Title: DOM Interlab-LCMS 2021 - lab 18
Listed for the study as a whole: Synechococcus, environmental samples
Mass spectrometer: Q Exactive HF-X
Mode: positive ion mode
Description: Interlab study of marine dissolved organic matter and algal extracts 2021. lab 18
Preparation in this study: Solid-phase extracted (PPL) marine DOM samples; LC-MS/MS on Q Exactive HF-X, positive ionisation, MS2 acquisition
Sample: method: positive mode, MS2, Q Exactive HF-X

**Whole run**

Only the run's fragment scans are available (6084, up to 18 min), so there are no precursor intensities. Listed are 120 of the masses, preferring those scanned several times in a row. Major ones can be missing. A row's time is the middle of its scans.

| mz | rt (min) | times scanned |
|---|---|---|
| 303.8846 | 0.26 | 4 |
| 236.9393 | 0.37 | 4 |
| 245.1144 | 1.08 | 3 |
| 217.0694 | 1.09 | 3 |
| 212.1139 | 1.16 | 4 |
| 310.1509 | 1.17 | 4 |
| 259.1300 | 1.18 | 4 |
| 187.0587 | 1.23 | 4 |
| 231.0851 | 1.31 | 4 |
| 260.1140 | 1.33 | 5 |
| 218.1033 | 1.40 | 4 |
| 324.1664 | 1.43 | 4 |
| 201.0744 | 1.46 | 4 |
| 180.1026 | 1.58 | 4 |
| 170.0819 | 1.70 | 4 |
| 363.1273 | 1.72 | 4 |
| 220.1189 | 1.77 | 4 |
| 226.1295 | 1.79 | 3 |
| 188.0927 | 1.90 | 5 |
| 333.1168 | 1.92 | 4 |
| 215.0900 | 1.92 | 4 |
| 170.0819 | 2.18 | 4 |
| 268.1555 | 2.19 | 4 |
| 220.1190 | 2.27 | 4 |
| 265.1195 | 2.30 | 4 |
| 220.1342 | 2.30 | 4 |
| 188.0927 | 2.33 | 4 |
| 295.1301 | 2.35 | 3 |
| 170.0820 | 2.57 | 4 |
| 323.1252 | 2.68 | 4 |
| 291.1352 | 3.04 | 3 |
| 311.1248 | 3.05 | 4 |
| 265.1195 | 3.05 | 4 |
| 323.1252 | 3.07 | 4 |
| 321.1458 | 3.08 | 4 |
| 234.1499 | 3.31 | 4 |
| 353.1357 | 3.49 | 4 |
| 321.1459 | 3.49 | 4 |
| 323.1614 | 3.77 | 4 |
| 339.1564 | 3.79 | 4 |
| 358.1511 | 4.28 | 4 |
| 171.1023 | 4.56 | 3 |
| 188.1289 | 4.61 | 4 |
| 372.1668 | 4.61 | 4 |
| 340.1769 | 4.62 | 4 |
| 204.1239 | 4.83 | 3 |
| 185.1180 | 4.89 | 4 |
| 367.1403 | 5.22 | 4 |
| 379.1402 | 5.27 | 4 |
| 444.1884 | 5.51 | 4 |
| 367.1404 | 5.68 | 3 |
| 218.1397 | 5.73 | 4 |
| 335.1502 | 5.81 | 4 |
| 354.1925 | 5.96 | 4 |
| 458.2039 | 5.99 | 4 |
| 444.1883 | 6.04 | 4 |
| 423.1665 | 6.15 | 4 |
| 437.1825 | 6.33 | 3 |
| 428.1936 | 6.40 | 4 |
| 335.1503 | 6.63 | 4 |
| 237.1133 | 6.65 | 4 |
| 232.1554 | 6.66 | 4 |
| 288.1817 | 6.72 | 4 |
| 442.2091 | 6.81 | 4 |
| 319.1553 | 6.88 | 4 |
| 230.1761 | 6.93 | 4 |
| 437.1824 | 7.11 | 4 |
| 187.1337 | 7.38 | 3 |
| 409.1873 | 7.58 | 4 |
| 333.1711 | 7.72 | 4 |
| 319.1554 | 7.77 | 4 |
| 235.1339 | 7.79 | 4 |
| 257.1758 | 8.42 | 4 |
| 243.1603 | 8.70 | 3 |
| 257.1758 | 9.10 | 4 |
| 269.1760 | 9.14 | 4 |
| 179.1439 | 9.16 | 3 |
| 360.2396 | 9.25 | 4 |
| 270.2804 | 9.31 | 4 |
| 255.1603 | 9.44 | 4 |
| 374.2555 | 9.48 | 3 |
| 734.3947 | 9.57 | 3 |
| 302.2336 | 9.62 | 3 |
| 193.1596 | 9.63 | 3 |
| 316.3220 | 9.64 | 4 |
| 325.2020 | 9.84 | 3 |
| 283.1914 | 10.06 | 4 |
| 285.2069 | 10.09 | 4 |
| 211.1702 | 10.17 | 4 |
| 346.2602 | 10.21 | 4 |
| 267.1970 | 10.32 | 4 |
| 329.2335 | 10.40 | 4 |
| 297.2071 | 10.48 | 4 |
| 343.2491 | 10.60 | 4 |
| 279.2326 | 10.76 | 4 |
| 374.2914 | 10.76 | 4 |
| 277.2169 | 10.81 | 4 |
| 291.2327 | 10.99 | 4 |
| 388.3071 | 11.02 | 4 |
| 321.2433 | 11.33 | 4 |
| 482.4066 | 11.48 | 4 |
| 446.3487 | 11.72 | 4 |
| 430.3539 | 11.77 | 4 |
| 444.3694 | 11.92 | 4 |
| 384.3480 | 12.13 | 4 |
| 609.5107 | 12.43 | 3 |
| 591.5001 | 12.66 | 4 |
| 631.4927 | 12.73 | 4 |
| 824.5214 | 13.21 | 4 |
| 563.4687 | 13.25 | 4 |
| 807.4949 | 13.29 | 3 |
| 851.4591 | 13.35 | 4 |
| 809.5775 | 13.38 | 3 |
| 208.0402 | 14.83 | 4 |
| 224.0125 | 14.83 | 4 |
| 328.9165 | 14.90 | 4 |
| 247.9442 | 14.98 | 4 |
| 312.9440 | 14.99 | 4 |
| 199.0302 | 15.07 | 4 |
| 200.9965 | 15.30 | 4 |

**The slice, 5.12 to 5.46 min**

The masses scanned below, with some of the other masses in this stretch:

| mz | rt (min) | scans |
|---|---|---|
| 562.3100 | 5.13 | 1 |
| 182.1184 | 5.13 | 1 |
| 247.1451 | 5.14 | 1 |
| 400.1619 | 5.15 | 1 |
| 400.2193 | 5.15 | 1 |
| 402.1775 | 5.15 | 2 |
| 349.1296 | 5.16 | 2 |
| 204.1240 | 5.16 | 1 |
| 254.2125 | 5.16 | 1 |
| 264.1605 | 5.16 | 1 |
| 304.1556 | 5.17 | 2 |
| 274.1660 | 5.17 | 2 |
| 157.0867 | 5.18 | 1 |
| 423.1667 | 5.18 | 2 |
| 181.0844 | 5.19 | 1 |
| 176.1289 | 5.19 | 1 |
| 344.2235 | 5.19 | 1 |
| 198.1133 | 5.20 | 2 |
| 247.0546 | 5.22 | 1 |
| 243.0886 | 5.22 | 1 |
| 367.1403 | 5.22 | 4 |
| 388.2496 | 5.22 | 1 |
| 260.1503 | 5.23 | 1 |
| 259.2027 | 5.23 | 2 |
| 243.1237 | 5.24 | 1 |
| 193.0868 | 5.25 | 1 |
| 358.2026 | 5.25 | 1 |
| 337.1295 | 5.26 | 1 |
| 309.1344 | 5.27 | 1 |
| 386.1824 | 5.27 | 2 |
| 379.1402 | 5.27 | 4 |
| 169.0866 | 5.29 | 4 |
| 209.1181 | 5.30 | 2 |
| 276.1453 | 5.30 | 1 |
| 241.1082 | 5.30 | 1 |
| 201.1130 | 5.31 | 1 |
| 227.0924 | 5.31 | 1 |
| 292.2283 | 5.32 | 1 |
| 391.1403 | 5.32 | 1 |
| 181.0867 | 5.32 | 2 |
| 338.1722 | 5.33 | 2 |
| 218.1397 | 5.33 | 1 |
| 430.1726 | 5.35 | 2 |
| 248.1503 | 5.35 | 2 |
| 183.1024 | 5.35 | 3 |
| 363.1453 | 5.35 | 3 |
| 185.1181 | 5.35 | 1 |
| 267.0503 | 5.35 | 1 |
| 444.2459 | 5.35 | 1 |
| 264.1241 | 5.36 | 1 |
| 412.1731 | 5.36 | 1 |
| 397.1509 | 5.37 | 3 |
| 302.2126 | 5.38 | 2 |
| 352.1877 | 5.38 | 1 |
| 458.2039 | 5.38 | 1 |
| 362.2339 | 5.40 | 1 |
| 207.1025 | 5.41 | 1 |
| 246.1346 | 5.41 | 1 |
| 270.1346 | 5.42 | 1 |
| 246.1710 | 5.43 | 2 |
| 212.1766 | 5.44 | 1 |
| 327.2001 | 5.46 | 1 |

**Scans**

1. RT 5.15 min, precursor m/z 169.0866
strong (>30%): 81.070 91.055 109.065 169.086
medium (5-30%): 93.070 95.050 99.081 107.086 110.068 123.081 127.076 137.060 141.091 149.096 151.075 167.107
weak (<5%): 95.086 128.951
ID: The ion is C9H13O3+. Estimated probability 1.00.
Fragment ions: 81.070: C6H9+; 91.055: C7H7+; 93.070: C7H9+; 95.050: C6H7O+; 95.086: C7H11+; 99.081: C6H11O+; 107.086: C8H11+; 109.065: C7H9O+; 123.081: C8H11O+; 127.076: C7H11O2+; 137.060: C8H9O2+; 141.091: C8H13O2+; 151.075: C9H11O2+; 169.086: C9H13O3+ (precursor)

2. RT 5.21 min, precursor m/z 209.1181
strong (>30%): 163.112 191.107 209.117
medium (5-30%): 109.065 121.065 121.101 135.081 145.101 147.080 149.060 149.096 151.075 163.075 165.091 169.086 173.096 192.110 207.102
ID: The ion is C12H17O3+. Estimated probability 1.00.
Fragment ions: 109.065: C7H9O+; 121.065: C8H9O+; 121.101: C9H13+; 135.081: C9H11O+; 145.101: C11H13+; 147.080: C10H11O+; 149.060: C9H9O2+; 149.096: C10H13O+; 151.075: C9H11O2+; 163.075: C10H11O2+; 163.112: C11H15O+; 165.091: C10H13O2+; 169.086: C9H13O3+; 173.096: C12H13O+; 191.107: C12H15O2+; 209.117: C12H17O3+ (precursor)

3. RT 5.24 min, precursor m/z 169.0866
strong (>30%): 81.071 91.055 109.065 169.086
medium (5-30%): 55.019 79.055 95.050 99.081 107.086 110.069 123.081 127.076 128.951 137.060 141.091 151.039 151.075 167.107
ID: The ion is C9H13O3+. Estimated probability 1.00.
Fragment ions: 55.019: C3H3O+; 79.055: C6H7+; 81.071: C6H9+; 91.055: C7H7+; 95.050: C6H7O+; 99.081: C6H11O+; 107.086: C8H11+; 109.065: C7H9O+; 123.081: C8H11O+; 127.076: C7H11O2+; 137.060: C8H9O2+; 141.091: C8H13O2+; 151.075: C9H11O2+; 169.086: C9H13O3+ (precursor)

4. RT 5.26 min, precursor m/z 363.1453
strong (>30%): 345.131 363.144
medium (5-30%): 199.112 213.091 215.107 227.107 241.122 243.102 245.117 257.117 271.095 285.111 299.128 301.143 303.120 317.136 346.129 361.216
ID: The ion is C19H23O7+. Estimated probability 0.96.
Fragment ions: 199.112: C14H15O+; 213.091: C14H13O2+; 215.107: C14H15O2+; 227.107: C15H15O2+; 241.122: C16H17O2+; 243.102: C15H15O3+; 245.117: C15H17O3+; 257.117: C16H17O3+; 299.128: C18H19O4+; 301.143: C18H21O4+; 363.144: C19H23O7+ (precursor)

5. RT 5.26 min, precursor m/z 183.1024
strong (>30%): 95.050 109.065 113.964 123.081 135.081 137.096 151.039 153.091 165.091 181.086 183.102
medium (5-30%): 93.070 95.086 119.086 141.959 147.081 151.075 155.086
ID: Likely formula C10H14O3 ([M+H]+, ion C10H15O3+). This scan alone may not settle the call. Estimated probability 0.79.
Fragment ions: 93.070: C7H9+; 95.050: C6H7O+; 95.086: C7H11+; 109.065: C7H9O+; 119.086: C9H11+; 123.081: C8H11O+; 135.081: C9H11O+; 137.096: C9H13O+; 147.081: C10H11O+; 151.075: C9H11O2+; 153.091: C9H13O2+; 165.091: C10H13O2+; 183.102: C10H15O3+ (precursor)

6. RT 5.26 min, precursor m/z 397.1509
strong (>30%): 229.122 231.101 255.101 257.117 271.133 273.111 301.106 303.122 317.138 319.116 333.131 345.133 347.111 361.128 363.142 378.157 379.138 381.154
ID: Likely formula C19H24O9 ([M+H]+, ion C19H25O9+). Estimated probability 0.92.
Fragment ions: 229.122: C15H17O2+; 231.101: C14H15O3+; 255.101: C16H15O3+; 257.117: C16H17O3+; 271.133: C17H19O3+; 361.128: C19H21O7+; 379.138: C19H23O8+

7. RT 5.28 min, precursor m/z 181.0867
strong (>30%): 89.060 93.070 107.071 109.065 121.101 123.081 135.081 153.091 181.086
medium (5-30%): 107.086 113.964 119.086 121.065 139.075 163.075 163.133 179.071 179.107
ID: The ion is C10H13O3+. Estimated probability 1.00.
Fragment ions: 89.060: C4H9O2+; 93.070: C7H9+; 107.086: C8H11+; 109.065: C7H9O+; 119.086: C9H11+; 121.065: C8H9O+; 123.081: C8H11O+; 135.081: C9H11O+; 139.075: C8H11O2+; 153.091: C9H13O2+; 163.075: C10H11O2+; 181.086: C10H13O3+ (precursor)

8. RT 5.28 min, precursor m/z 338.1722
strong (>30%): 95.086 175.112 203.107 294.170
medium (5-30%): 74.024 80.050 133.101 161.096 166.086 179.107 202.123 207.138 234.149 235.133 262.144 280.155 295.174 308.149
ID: Tentative formulas, best first: C16H24N3O5+, score 0.51. If right, neutral C16H23N3O5, [M+H]+. Assuming C16H24N3O5+: fragment formulas: 280.155 C15H22NO4+, 262.144 C15H20NO3+, 235.133 C14H19O3+, 234.149 C14H20NO2+, 207.138 C13H19O2+, 203.107 C13H15O2+, 202.123 C13H16NO+, 179.107 C11H15O2+, 175.112 C12H15O+, 166.086 C9H12NO2+, 161.096 C11H13O+, 133.101 C10H13+, 95.086 C7H11+, 80.050 C5H6N+, 74.024 C2H4NO2+. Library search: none.

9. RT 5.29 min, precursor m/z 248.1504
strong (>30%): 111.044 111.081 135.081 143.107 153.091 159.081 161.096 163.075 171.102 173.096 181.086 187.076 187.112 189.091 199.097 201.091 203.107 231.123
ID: Likely formula C11H18O5 ([M+NH4]+, ion C11H22NO5+). Estimated probability 0.99.
Fragment ions: 111.044: C6H7O2+; 111.081: C7H11O+; 135.081: C9H11O+; 143.107: C8H15O2+; 153.091: C9H13O2+; 159.081: C11H11O+; 163.075: C10H11O2+; 171.102: C9H15O3+; 181.086: C10H13O3+; 199.097: C10H15O4+; 231.123: C11H19O5+

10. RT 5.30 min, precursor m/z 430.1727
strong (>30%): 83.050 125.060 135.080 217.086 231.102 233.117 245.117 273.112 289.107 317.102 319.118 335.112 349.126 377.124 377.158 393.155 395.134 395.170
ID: Tentative composition C19H28NO10+. Estimated probability 0.50.
Fragment ions: 83.050: C5H7O+; 125.060: C7H9O2+; 135.080: C9H11O+; 217.086: C13H13O3+; 231.102: C14H15O3+; 233.117: C14H17O3+; 245.117: C15H17O3+; 273.112: C16H17O4+; 289.107: C16H17O5+; 317.102: C17H17O6+; 319.118: C17H19O6+; 335.112: C17H19O7+; 377.124: C19H21O8+; 395.134: C19H23O9+

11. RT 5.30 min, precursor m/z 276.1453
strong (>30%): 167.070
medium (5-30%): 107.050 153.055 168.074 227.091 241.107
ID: Likely formula C12H18O6 ([M+NH4]+, ion C12H22NO6+). Estimated probability 0.99.
Fragment ions: 107.050: C7H7O+; 167.070: C9H11O3+; 227.091: C11H15O5+; 241.107: C12H17O5+

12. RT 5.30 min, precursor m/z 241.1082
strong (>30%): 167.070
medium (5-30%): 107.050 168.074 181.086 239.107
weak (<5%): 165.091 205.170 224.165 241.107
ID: Appears at about the same time as scan 11, and the two masses fit one molecule, C12H18O6, as [M+NH4]+ there and [M+H-H2O]+ here. That would make the ion C12H17O5+.
Structure candidates for C12H16O5 [M+H]+, most likely first: methyl 3-[5-(3-methoxy-3-oxopropyl)furan-2-yl]propanoate, COC(=O)CCc1ccc(CCC(=O)OC)o1, p=0.10; not listed, p=0.90
Fragment ions: 107.050: C7H7O+; 165.091: C10H13O2+; 167.070: C9H11O3+; 181.086: C10H13O3+; 241.107: C12H17O5+ (precursor)

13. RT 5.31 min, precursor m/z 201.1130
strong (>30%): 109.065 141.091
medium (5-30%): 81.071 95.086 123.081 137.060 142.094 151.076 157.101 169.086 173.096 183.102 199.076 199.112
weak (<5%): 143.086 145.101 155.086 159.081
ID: Likely formula C10H16O4 ([M+H]+, ion C10H17O4+). Estimated probability 0.96.
Fragment ions: 81.071: C6H9+; 95.086: C7H11+; 109.065: C7H9O+; 123.081: C8H11O+; 137.060: C8H9O2+; 141.091: C8H13O2+; 151.076: C9H11O2+; 169.086: C9H13O3+; 183.102: C10H15O3+

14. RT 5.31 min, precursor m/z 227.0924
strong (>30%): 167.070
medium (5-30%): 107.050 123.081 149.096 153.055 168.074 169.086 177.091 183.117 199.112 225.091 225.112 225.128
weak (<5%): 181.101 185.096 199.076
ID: Likely formula C11H14O5 ([M+H]+, ion C11H15O5+). Estimated probability 0.86.
Fragment ions: 107.050: C7H7O+; 123.081: C8H11O+; 149.096: C10H13O+; 153.055: C8H9O3+; 167.070: C9H11O3+; 169.086: C9H13O3+

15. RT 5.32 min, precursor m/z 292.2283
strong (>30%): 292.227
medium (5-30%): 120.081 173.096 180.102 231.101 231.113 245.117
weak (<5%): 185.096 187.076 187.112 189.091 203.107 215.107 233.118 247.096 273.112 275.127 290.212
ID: The ion is C18H30NO2+.

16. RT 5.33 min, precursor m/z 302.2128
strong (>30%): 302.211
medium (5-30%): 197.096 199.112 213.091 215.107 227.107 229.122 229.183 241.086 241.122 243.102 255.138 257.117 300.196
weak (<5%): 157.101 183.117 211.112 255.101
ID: Tentative composition C19H28NO2+.

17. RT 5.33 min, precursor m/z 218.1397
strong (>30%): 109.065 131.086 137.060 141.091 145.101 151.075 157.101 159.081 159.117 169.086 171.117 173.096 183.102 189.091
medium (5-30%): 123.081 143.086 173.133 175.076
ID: Appears at about the same time as scan 13, and the two masses fit one molecule, C10H16O4, as [M+H]+ there and [M+NH4]+ here. The ion is then C10H20NO4+.

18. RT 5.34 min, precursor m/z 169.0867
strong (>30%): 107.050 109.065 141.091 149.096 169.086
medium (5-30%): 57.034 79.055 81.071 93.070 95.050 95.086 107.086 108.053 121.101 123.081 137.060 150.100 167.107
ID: The ion is C9H13O3+. Estimated probability 0.99.
Fragment ions: 57.034: C3H5O+; 79.055: C6H7+; 81.071: C6H9+; 93.070: C7H9+; 95.050: C6H7O+; 95.086: C7H11+; 107.050: C7H7O+; 107.086: C8H11+; 109.065: C7H9O+; 123.081: C8H11O+; 137.060: C8H9O2+; 141.091: C8H13O2+; 169.086: C9H13O3+ (precursor)

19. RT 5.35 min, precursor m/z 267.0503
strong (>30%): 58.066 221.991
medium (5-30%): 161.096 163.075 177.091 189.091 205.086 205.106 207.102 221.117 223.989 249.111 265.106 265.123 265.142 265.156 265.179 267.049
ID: [M+H]+ of C12H15BrN2; a weak lead is 5-Bromo-DMT, CN(C)CCc1c[nH]c2ccc(Br)cc12 or something close to it. Estimated probability 0.50. Likely class: Indoles and derivatives.
Structure candidates for C12H15BrN2 [M+H]+, most likely first: 5-Bromo-DMT, CN(C)CCc1c[nH]c2ccc(Br)cc12, p=0.35; 2-(6-bromo-1H-indol-3-yl)-N,N-dimethylethanamine, CN(C)CCc1c[nH]c2cc(Br)ccc12, p=0.05; not listed, p=0.60
Fragment ions: 58.066: C3H8N+; 221.991: C10H9BrN+; 267.049: C12H16BrN2+ (precursor)

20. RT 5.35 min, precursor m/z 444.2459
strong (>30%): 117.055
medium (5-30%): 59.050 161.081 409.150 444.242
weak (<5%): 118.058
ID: Likely formula C18H34O11 ([M+NH4]+, ion C18H38NO11+). Estimated probability 0.91. Likely class: Carboxylic acids and derivatives.
Structure candidates for C18H34O11 [M+NH4]+, most likely first: COC(=O)COCCOCCOCCOCCOCCOCCOCC(=O)OC, p=0.46; O=C(O)CCOCCOCCOCCOCCOCCOCCOCCC(=O)O, p=0.05; not listed, p=0.49
Fragment ions: 59.050: C3H7O+; 117.055: C5H9O3+; 161.081: C7H13O4+; 444.242: C18H38NO11+ (precursor)

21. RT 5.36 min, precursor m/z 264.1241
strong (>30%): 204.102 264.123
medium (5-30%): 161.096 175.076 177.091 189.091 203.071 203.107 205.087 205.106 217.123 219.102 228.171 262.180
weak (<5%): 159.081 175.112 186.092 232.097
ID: The ion is C14H18NO4+. Estimated probability 1.00.
Fragment ions: 159.081: C11H11O+; 161.096: C11H13O+; 175.076: C11H11O2+; 175.112: C12H15O+; 177.091: C11H13O2+; 186.092: C12H12NO+; 189.091: C12H13O2+; 203.071: C12H11O3+; 203.107: C13H15O2+; 204.102: C12H14NO2+; 205.087: C12H13O3+; 219.102: C13H15O3+; 232.097: C13H14NO3+; 264.123: C14H18NO4+ (precursor)

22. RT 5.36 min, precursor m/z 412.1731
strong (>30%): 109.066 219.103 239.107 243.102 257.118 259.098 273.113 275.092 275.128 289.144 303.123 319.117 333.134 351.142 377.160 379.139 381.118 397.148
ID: Fragments with one fitting formula: 109.066 C7H9O+. Tentative formulas, best first: C18H26N3O8+, score 0.37. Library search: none.

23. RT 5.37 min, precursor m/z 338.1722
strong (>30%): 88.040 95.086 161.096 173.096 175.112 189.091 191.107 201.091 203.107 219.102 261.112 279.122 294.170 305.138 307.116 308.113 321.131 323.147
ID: Tentative composition C16H24N3O5+. Estimated probability 0.57.
Fragment ions: 88.040: C3H6NO2+; 95.086: C7H11+; 161.096: C11H13O+; 173.096: C12H13O+; 175.112: C12H15O+; 189.091: C12H13O2+; 191.107: C12H15O2+; 201.091: C13H13O2+; 203.107: C13H15O2+; 219.102: C13H15O3+; 261.112: C15H17O4+; 279.122: C13H17N3O4+•; 305.138: C15H19N3O4+•; 323.147: C15H21N3O5+•

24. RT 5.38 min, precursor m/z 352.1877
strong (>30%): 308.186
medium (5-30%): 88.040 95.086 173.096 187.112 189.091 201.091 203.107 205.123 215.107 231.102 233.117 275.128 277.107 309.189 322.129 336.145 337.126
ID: Fragments with one fitting formula: 95.086 C7H11+, 88.040 C3H6NO2+. Tentative formulas, best first: C17H26N3O5+, score 0.30. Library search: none.

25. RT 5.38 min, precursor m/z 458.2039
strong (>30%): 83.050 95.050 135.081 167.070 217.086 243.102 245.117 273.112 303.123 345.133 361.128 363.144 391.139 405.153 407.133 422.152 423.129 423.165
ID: Tentative composition C21H32NO10+. Estimated probability 0.67.
Fragment ions: 83.050: C5H7O+; 95.050: C6H7O+; 135.081: C9H11O+; 167.070: C9H11O3+; 217.086: C13H13O3+; 243.102: C15H15O3+; 245.117: C15H17O3+; 345.133: C19H21O6+; 361.128: C19H21O7+; 363.144: C19H23O7+; 391.139: C20H23O8+; 423.165: C21H27O9+

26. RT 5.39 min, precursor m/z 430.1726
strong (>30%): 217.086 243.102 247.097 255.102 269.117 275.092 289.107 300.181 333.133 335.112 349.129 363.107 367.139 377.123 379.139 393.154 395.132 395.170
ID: Tentative composition C19H28NO10+. Estimated probability 0.57.
Fragment ions: 217.086: C13H13O3+; 247.097: C14H15O4+; 255.102: C16H15O3+; 269.117: C17H17O3+; 289.107: C16H17O5+; 300.181: C15H26NO5+; 333.133: C18H21O6+; 335.112: C17H19O7+; 349.129: C18H21O7+; 363.107: C18H19O8+; 367.139: C18H23O8+; 377.123: C19H21O8+

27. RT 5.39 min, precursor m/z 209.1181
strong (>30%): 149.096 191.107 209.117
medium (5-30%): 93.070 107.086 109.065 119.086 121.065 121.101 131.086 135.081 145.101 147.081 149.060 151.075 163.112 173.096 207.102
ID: The ion is C12H17O3+. Estimated probability 0.99.
Fragment ions: 93.070: C7H9+; 107.086: C8H11+; 109.065: C7H9O+; 119.086: C9H11+; 121.065: C8H9O+; 121.101: C9H13+; 131.086: C10H11+; 135.081: C9H11O+; 145.101: C11H13+; 147.081: C10H11O+; 149.060: C9H9O2+; 149.096: C10H13O+; 151.075: C9H11O2+; 163.112: C11H15O+; 173.096: C12H13O+; 191.107: C12H15O2+; 209.117: C12H17O3+ (precursor)

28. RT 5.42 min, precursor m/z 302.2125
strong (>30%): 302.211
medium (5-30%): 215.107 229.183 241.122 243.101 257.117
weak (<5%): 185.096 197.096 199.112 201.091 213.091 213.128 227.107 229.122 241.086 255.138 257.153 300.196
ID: Tentative composition C19H28NO2+.

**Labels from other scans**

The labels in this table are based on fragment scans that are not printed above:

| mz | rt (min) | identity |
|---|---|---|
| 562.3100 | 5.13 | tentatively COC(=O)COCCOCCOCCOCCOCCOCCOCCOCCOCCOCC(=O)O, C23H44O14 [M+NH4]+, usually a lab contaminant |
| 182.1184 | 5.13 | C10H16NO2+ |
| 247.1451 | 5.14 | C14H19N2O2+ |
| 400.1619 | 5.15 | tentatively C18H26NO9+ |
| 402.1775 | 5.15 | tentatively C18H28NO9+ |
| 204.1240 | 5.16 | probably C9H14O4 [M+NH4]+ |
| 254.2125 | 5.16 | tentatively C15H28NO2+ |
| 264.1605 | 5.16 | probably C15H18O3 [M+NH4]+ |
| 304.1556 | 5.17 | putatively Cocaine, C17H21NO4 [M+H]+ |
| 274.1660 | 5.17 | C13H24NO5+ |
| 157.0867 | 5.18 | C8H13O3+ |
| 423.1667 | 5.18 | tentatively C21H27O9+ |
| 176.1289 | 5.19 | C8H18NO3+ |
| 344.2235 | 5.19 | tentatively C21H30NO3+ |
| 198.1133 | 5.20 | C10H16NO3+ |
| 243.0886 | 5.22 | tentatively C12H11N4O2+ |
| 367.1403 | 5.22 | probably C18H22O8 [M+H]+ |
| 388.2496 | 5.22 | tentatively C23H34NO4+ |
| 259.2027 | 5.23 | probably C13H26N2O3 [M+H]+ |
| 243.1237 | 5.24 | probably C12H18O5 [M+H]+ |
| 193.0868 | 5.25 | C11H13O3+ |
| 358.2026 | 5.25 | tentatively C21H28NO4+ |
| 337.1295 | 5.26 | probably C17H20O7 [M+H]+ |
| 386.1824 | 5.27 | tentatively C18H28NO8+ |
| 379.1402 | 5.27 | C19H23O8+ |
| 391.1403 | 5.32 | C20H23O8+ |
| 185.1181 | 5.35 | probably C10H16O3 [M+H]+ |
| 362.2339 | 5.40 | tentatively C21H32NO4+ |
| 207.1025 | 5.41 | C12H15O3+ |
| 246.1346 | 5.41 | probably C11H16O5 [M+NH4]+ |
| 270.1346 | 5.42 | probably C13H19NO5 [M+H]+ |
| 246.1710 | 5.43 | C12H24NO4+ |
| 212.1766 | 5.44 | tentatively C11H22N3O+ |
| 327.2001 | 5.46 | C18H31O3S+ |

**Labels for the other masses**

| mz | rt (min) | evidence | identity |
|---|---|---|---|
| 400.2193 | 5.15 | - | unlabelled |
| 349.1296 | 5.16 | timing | probably [M+H-H2O]+ of the molecule that gives 367.1403 (C18H22O8) |
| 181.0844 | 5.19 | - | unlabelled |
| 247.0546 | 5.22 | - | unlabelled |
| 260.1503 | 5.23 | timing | probably [M+NH4]+ of the molecule that gives 243.1237 (C12H18O5) |
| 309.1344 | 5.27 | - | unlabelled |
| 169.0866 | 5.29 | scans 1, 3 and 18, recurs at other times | C9H13O3+ (perhaps background, or a peak's tail) |
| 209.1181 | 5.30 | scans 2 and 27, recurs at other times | C12H17O3+ (perhaps background, or a peak's tail) |
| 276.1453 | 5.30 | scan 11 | probably C12H18O6 [M+NH4]+ |
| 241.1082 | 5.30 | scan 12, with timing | probably [M+H-H2O]+ of the molecule that gives 276.1453 (C12H18O6) |
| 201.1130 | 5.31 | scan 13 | probably C10H16O4 [M+H]+ |
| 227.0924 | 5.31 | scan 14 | probably C11H14O5 [M+H]+ |
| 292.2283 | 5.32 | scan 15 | probably C18H30NO2+ |
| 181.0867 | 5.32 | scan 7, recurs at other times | C10H13O3+ (perhaps background, or a peak's tail) |
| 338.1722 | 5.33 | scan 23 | tentatively C16H24N3O5+ |
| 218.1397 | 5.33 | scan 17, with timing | probably [M+NH4]+ of the molecule that gives 201.1130 (C10H16O4) |
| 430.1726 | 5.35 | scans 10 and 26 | tentatively C19H28NO10+ |
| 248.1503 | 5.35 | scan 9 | probably C11H18O5 [M+NH4]+ |
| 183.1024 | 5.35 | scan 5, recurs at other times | probably C10H14O3 [M+H]+ (perhaps background, or a peak's tail) |
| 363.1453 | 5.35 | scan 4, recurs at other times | C19H23O7+ (perhaps background, or a peak's tail) |
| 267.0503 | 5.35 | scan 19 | tentatively 5-Bromo-DMT or an isomer, C12H15BrN2 [M+H]+ |
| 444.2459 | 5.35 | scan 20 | probably C18H34O11 [M+NH4]+ |
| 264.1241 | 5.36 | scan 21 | C14H18NO4+ |
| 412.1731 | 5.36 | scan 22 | unlabelled |
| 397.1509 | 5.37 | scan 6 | probably C19H24O9 [M+H]+ |
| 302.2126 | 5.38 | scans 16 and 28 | tentatively C19H28NO2+ |
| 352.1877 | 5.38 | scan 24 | unlabelled |
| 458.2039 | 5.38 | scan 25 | tentatively C21H32NO10+ |

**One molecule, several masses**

- At 5.22 min, 2 masses probably come from one molecule, C18H22O8: 367.1403 [M+H]+ and 349.1296 [M+H-H2O]+.
- At 5.24 min, 2 masses probably come from one molecule, C12H18O5: 243.1237 [M+H]+ and 260.1503 [M+NH4]+.
- At 5.30 min, 2 masses probably come from one molecule, C12H18O6: 276.1453 [M+NH4]+ and 241.1082 [M+H-H2O]+.
- At 5.31 min, 2 masses probably come from one molecule, C10H16O4: 201.1130 [M+H]+ and 218.1397 [M+NH4]+.